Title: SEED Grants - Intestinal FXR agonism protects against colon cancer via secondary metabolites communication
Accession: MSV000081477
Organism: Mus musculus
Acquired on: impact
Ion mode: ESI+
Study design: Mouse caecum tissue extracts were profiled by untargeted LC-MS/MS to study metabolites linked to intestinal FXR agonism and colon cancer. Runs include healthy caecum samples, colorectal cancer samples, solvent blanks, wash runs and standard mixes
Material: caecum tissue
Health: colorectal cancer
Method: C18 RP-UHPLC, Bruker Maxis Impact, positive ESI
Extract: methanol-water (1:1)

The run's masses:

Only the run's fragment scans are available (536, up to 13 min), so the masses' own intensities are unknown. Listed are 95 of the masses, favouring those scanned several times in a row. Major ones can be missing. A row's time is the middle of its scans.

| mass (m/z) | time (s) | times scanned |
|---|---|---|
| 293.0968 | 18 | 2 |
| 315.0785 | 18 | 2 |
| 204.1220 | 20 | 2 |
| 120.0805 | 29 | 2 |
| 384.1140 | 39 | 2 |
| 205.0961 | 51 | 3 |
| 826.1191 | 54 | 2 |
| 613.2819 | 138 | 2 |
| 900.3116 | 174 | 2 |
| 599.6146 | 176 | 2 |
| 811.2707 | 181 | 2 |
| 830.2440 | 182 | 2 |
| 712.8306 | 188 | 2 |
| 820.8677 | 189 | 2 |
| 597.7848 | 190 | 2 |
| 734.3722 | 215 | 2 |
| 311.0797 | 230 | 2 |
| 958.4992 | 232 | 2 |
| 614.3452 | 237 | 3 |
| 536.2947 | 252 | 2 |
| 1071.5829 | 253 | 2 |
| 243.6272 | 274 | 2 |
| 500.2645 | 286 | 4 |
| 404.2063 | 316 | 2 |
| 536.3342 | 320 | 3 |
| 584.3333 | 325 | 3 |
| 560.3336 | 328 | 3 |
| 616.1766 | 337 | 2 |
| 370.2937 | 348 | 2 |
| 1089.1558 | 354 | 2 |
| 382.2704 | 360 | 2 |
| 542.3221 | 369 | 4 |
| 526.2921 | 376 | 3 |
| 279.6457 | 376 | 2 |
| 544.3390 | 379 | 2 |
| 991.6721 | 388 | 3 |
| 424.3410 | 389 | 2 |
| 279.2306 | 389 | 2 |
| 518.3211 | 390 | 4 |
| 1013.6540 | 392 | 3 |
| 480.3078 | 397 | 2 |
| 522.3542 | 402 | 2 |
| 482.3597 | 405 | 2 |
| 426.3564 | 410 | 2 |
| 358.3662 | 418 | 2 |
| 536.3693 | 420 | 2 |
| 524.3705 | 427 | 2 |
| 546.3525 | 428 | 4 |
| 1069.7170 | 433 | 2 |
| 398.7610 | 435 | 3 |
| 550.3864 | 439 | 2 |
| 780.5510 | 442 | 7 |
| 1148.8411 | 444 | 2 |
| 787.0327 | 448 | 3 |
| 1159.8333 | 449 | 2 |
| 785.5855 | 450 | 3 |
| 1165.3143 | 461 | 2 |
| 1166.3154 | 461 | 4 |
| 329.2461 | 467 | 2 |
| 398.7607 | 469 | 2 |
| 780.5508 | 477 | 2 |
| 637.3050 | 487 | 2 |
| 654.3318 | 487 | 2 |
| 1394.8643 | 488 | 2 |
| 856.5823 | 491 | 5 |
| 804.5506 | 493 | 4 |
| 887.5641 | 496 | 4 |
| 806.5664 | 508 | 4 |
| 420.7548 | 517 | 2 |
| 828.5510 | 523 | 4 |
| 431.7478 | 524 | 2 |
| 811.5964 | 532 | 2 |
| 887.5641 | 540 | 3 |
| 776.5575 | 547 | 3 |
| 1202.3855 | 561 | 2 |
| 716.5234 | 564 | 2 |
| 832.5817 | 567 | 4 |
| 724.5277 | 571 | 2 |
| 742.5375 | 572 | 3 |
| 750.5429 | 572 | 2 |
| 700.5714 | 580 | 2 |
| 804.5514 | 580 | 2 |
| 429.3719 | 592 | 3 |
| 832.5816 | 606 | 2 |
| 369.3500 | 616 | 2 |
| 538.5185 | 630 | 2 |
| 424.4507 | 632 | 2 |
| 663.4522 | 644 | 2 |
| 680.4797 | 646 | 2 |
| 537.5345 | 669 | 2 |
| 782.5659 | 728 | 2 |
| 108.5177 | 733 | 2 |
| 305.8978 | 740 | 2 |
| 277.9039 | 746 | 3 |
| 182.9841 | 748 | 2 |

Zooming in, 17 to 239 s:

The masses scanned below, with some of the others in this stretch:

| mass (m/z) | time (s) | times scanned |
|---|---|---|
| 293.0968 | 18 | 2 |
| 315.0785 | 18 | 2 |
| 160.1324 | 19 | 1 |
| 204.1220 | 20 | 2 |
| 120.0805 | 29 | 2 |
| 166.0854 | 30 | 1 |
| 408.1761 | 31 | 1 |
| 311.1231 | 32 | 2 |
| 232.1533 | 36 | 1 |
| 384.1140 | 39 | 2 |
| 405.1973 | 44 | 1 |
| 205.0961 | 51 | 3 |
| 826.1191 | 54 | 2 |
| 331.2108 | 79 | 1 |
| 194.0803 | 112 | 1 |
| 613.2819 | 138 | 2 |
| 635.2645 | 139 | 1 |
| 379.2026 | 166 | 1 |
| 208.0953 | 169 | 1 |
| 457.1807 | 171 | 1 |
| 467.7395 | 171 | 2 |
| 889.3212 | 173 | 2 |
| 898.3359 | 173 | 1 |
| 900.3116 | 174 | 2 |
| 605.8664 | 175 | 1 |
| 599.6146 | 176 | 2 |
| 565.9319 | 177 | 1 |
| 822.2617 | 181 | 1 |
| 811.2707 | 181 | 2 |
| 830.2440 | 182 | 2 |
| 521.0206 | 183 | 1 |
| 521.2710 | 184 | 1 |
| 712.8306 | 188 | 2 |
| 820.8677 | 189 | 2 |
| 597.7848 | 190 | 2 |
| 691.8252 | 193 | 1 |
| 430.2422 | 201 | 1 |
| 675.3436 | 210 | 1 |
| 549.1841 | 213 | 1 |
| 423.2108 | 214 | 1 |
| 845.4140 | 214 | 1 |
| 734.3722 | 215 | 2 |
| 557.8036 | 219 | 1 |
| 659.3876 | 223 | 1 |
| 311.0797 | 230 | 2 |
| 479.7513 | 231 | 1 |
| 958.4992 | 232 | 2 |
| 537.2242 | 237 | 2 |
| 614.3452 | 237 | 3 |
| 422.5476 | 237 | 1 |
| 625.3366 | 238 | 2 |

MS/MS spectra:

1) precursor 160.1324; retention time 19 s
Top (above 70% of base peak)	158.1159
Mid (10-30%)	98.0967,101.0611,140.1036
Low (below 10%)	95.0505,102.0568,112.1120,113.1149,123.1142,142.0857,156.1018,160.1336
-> Fragments with one fitting formula: 112.1120 C7H14N+, 98.0967 C6H12N+.

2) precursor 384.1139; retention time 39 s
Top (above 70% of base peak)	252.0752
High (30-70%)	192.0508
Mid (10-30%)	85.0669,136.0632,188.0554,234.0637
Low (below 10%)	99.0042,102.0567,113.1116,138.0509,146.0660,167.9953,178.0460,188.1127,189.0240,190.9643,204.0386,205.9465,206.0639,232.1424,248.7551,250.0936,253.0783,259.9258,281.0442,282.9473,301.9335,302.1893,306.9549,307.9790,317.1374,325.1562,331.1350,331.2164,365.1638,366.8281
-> Likely S-N6-succinyladenosine, O=C(O)CC(Nc1ncnc2c1ncn2C1OC(CO)C(O)C1O)C(=O)O (C14H17N5O8, [M+H]+). Estimated probability 0.78.
Ranked candidates for C14H17N5O8 [M+H]+: S-N6-succinyladenosine, O=C(O)CC(Nc1ncnc2c1ncn2C1OC(CO)C(O)C1O)C(=O)O 78% | something else 22%
Fragment ions: 252.0752 C11H12N2O5+• | 250.0936 C10H12N5O3+ | 234.0637 C11H10N2O4+• | 204.0386 C9H6N3O3+ | 189.0240 C4H5N4O5+ | 188.1127 C6H14N5O2+ | 178.0460 C4H8N3O5+ | 136.0632 C7H8N2O+•

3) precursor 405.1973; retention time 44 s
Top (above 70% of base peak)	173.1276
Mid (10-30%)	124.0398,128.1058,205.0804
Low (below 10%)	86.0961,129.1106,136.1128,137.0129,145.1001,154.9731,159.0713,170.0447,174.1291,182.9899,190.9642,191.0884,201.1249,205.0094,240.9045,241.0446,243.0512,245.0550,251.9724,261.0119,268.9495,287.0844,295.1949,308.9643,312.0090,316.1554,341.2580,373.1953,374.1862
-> Fragments with one fitting formula: 136.1128 C9H14N+, 124.0398 C6H6NO2+.

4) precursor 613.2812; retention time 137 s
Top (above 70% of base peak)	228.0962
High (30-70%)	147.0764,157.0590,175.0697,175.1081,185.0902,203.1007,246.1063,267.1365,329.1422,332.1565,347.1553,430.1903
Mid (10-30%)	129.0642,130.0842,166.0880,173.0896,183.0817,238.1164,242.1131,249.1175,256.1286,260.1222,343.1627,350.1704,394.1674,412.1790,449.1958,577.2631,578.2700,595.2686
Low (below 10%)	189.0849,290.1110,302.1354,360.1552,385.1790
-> Likely formula C26H40N6O11 ([M+H]+, ion C26H41N6O11+). Estimated probability 0.90.
Ranked candidates for C26H40N6O11 [M+H]+: CC(NC(=O)C(CO)NC(=O)C(N)CO)C(=O)NC(C(=O)NC(C(=O)NC(Cc1ccccc1)C(=O)O)C(C)O)C(C)O (in silico) 20% | something else 80%
Fragment ions: 595.2686 C26H39N6O10+ (H2O lost) | 578.2700 C26H38N6O9+• | 577.2631 C26H37N6O9+ (2 H2O lost) | 449.1958 C16H29N6O9+ | 430.1903 C17H28N5O8+ | 394.1674 C16H28NO10+ | 385.1790 C14H29N2O10+ | 360.1552 C18H22N3O5+ | 350.1704 C17H24N3O5+ | 256.1286 C11H18N3O4+ | 249.1175 C8H17N4O5+ | 242.1131 C10H16N3O4+ | 175.1081 C7H15N2O3+ | 147.0764 C5H11N2O3+

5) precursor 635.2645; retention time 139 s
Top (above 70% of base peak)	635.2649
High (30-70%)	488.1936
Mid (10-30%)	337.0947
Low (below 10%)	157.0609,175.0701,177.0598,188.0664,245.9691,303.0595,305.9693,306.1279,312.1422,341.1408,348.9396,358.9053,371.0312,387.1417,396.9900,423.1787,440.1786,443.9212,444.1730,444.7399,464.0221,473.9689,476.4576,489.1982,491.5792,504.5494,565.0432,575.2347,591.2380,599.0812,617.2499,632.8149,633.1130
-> Elutes with scan 4, and the two masses fit one molecule, C26H40N6O11, as [M+H]+ there and [M+Na]+ here. The ion is then C26H40N6NaO11+.
Fragment ions: 635.2649 precursor | 617.2499 C26H38N6NaO10+ (H2O lost) | 575.2347 C25H36N4NaO10+ (CH4N2O lost) | 371.0312 C11H12N2NaO11+

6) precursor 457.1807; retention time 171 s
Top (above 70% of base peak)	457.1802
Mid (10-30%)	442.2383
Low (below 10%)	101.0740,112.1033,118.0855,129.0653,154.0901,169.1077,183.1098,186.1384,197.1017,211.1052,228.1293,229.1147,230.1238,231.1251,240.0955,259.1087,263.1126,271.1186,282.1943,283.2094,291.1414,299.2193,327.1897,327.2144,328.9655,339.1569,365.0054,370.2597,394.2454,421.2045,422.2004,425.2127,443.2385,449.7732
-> Precursor loses HCl to 421.2045. Fragments with one fitting formula: 118.0855 C5H12NO2+.

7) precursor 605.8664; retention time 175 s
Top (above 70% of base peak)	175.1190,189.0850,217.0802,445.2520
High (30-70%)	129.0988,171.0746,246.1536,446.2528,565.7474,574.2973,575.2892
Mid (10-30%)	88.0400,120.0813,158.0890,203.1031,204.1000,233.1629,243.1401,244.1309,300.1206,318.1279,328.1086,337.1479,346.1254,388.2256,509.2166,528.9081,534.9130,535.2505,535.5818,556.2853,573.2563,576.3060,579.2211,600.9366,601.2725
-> Fragments with one fitting formula: 120.0813 C8H10N+, 88.0400 C3H6NO2+. Commonly read as 120.0813 (phenylalanine immonium), though other structures fit.

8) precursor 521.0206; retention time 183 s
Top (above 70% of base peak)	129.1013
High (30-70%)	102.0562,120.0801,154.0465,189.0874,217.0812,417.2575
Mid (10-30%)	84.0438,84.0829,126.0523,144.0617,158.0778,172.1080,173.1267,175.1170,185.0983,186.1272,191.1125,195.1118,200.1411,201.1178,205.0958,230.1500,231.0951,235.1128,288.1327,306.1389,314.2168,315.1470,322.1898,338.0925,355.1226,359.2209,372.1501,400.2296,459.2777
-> Fragments with one fitting formula: 120.0801 C8H10N+, 84.0438 C4H6NO+. Commonly read as 120.0801 (phenylalanine immonium), though other structures fit.

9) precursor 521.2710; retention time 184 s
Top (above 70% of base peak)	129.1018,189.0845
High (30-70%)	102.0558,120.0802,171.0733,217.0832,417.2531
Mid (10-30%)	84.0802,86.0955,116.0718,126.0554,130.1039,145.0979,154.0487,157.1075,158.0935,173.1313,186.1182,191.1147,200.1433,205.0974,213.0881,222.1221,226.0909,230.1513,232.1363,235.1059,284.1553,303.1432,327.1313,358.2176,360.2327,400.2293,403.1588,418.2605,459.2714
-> Fragments with one fitting formula: 126.0554 C6H8NO2+, 120.0802 C8H10N+, 102.0558 C4H8NO2+, 86.0955 C5H12N+, 84.0802 C5H10N+. Commonly read as 120.0802 (phenylalanine immonium), 84.0802 (lysine or pipecolate immonium), though other structures fit.

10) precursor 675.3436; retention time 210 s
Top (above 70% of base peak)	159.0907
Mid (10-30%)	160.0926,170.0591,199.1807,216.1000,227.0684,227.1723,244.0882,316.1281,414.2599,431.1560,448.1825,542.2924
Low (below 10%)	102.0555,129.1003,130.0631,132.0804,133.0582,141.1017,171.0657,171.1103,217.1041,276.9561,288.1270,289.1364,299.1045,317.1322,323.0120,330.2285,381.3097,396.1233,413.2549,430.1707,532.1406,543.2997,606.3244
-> Fragments with one fitting formula: 132.0804 C9H10N+, 102.0555 C4H8NO2+.

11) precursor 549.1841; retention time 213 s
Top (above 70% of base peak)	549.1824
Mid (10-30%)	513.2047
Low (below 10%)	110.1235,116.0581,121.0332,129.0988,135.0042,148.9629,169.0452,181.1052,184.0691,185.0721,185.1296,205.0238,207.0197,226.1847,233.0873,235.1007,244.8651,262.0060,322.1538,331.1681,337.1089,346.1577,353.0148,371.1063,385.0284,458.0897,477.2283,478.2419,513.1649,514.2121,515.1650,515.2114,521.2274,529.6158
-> Precursor loses HCl to 513.2047, 2 H2O to 513.1649.

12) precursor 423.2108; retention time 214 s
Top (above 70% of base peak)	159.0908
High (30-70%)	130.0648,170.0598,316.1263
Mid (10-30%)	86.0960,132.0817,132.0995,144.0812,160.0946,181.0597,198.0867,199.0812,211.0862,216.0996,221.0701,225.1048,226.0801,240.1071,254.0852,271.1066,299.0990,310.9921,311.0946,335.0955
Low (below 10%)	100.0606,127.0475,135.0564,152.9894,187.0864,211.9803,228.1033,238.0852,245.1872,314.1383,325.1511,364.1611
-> Fragments with one fitting formula: 159.0908 C10H11N2+, 144.0812 C10H10N+, 132.0817 C9H10N+, 130.0648 C9H8N+, 86.0960 C5H12N+. Commonly read as 159.0908 (tryptophan immonium), 130.0648 (indole methylene), 86.0960 (leucine or isoleucine immonium), though other structures fit.

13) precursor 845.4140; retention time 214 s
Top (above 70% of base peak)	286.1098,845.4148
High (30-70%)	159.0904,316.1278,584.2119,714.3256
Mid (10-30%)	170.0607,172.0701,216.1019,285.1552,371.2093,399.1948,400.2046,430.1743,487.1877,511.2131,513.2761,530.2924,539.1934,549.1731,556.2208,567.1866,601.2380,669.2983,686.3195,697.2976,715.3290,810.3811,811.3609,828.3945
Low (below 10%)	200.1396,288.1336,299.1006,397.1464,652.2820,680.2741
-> Precursor loses H2O + NH3 to 810.3811. Fragments with one fitting formula: 172.0701 C6H10N3O3+.

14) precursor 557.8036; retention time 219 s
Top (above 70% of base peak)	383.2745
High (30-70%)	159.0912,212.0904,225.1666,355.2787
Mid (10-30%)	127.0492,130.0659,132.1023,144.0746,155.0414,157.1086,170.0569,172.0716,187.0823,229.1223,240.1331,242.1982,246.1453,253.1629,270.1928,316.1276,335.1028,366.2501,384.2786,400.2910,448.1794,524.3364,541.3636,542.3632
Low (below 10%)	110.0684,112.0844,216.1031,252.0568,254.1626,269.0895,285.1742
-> Fragments with one fitting formula: 159.0912 C10H11N2+, 132.1023 C6H14NO2+, 130.0659 C9H8N+. Commonly read as 159.0912 (tryptophan immonium), though other structures fit.

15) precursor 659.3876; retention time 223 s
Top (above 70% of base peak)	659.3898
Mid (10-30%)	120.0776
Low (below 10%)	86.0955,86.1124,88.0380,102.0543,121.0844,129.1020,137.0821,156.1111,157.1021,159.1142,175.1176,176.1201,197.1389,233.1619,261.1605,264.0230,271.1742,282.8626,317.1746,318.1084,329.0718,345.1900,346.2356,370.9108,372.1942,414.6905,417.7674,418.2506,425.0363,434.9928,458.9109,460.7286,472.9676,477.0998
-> Fragments with one fitting formula: 121.0844 C5H13O3+, 102.0543 C4H8NO2+, 88.0380 C3H6NO2+, 86.0955 C5H12N+. Commonly read as 86.0955 (leucine or isoleucine immonium), though other structures fit.

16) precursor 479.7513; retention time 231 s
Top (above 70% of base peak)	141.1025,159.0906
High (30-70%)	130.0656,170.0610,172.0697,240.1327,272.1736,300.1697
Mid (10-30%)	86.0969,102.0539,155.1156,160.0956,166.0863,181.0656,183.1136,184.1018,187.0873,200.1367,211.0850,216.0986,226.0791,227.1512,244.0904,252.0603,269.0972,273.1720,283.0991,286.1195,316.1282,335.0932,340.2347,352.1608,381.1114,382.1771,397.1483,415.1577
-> Fragments with one fitting formula: 130.0656 C9H8N+, 102.0539 C4H8NO2+, 86.0969 C5H12N+. Commonly read as 130.0656 (indole methylene), 86.0969 (leucine or isoleucine immonium), though other structures fit.

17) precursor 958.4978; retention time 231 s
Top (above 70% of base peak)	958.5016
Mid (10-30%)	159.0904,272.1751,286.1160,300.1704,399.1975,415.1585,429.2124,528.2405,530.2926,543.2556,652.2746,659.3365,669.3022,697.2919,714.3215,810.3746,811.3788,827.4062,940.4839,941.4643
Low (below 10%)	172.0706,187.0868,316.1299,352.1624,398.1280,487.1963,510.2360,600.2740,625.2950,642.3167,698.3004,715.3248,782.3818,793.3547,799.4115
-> Precursor loses H2O to 940.4839. Fragments with one fitting formula: 172.0706 C6H10N3O3+.

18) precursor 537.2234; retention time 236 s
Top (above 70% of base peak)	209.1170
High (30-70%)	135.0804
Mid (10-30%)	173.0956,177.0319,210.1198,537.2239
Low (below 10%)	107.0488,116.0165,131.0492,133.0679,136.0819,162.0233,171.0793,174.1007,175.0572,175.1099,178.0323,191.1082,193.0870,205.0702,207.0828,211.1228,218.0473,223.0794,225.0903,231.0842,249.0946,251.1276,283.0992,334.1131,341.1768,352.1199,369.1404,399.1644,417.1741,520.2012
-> Likely formula C26H36N2O8S ([M+H]+, ion C26H37N2O8S+). Estimated probability 0.80.
Ranked candidates for C26H36N2O8S [M+H]+: CC(C)(c1ccc(OCC(O)CO)cc1)c1ccc(OCC(O)CSCC(N)C(=O)NCC(=O)O)cc1 (in silico) 16% | something else 84%
Fragment ions: 537.2239 precursor | 399.1644 C23H27O4S+ | 283.0992 C14H19O4S+ | 218.0473 C8H12NO4S+ | 209.1170 C12H17O3+ | 207.0828 C12H15OS+ | 173.0956 C12H13O+ | 135.0804 C9H11O+

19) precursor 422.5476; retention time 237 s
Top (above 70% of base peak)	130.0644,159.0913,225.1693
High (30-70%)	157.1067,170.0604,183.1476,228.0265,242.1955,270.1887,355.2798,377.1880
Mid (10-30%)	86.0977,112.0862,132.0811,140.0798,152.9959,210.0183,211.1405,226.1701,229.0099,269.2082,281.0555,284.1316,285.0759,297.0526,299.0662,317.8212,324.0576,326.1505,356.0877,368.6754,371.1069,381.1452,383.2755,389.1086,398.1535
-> Fragments with one fitting formula: 132.0811 C9H10N+, 130.0644 C9H8N+. Commonly read as 130.0644 (indole methylene), though other structures fit.

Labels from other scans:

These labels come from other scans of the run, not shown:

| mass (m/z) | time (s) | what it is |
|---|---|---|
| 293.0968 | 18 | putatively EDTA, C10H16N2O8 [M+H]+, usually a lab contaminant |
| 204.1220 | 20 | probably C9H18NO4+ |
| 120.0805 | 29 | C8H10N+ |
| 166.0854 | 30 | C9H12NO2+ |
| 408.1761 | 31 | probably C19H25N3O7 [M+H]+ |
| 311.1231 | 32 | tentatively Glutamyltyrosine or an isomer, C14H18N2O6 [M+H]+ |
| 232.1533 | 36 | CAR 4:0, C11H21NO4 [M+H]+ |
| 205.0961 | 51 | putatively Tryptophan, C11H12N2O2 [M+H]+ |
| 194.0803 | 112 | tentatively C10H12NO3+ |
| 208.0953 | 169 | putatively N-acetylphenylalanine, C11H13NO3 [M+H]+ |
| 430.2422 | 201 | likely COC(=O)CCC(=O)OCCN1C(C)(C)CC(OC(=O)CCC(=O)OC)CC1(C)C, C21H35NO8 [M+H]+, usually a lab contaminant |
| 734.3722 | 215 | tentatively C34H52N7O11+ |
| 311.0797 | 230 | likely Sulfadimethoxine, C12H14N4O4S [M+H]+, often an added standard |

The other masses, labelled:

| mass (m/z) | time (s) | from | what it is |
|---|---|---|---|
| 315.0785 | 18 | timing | probably [M+Na]+ of the molecule that gives 293.0968 (putatively EDTA), usually a lab contaminant |
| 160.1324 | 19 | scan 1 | no label |
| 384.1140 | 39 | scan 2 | likely S-N6-succinyladenosine, C14H17N5O8 [M+H]+ |
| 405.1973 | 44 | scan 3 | no label |
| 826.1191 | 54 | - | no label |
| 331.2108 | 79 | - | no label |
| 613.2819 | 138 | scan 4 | probably C26H40N6O11 [M+H]+ |
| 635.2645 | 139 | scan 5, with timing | probably [M+Na]+ of the molecule that gives 613.2819 (C26H40N6O11) |
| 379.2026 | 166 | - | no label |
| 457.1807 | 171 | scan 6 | no label |
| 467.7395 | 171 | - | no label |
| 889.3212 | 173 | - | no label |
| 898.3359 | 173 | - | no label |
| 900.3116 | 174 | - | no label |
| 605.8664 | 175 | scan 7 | no label |
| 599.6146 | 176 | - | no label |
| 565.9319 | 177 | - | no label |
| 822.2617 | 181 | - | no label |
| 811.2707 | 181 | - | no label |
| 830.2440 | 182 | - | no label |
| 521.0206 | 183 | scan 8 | no label |
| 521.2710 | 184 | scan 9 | no label |
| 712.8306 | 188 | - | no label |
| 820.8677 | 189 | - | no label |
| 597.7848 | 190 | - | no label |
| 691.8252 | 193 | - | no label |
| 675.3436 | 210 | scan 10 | no label |
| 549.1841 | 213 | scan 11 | no label |
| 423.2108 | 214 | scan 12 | no label |
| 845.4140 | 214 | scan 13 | no label |
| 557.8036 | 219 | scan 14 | no label |
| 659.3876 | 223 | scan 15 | no label |
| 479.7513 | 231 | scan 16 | no label |
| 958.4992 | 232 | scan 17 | no label |
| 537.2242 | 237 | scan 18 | probably C26H36N2O8S [M+H]+ |
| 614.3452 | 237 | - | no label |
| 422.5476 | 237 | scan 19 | no label |
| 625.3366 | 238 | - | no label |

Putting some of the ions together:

- At 18 s, 2 masses probably come from one molecule, putatively EDTA (C10H16N2O8), usually a lab contaminant: 293.0968 [M+H]+ and 315.0785 [M+Na]+.
- At 138 s, 2 masses probably come from one molecule, C26H40N6O11: 613.2819 [M+H]+ and 635.2645 [M+Na]+.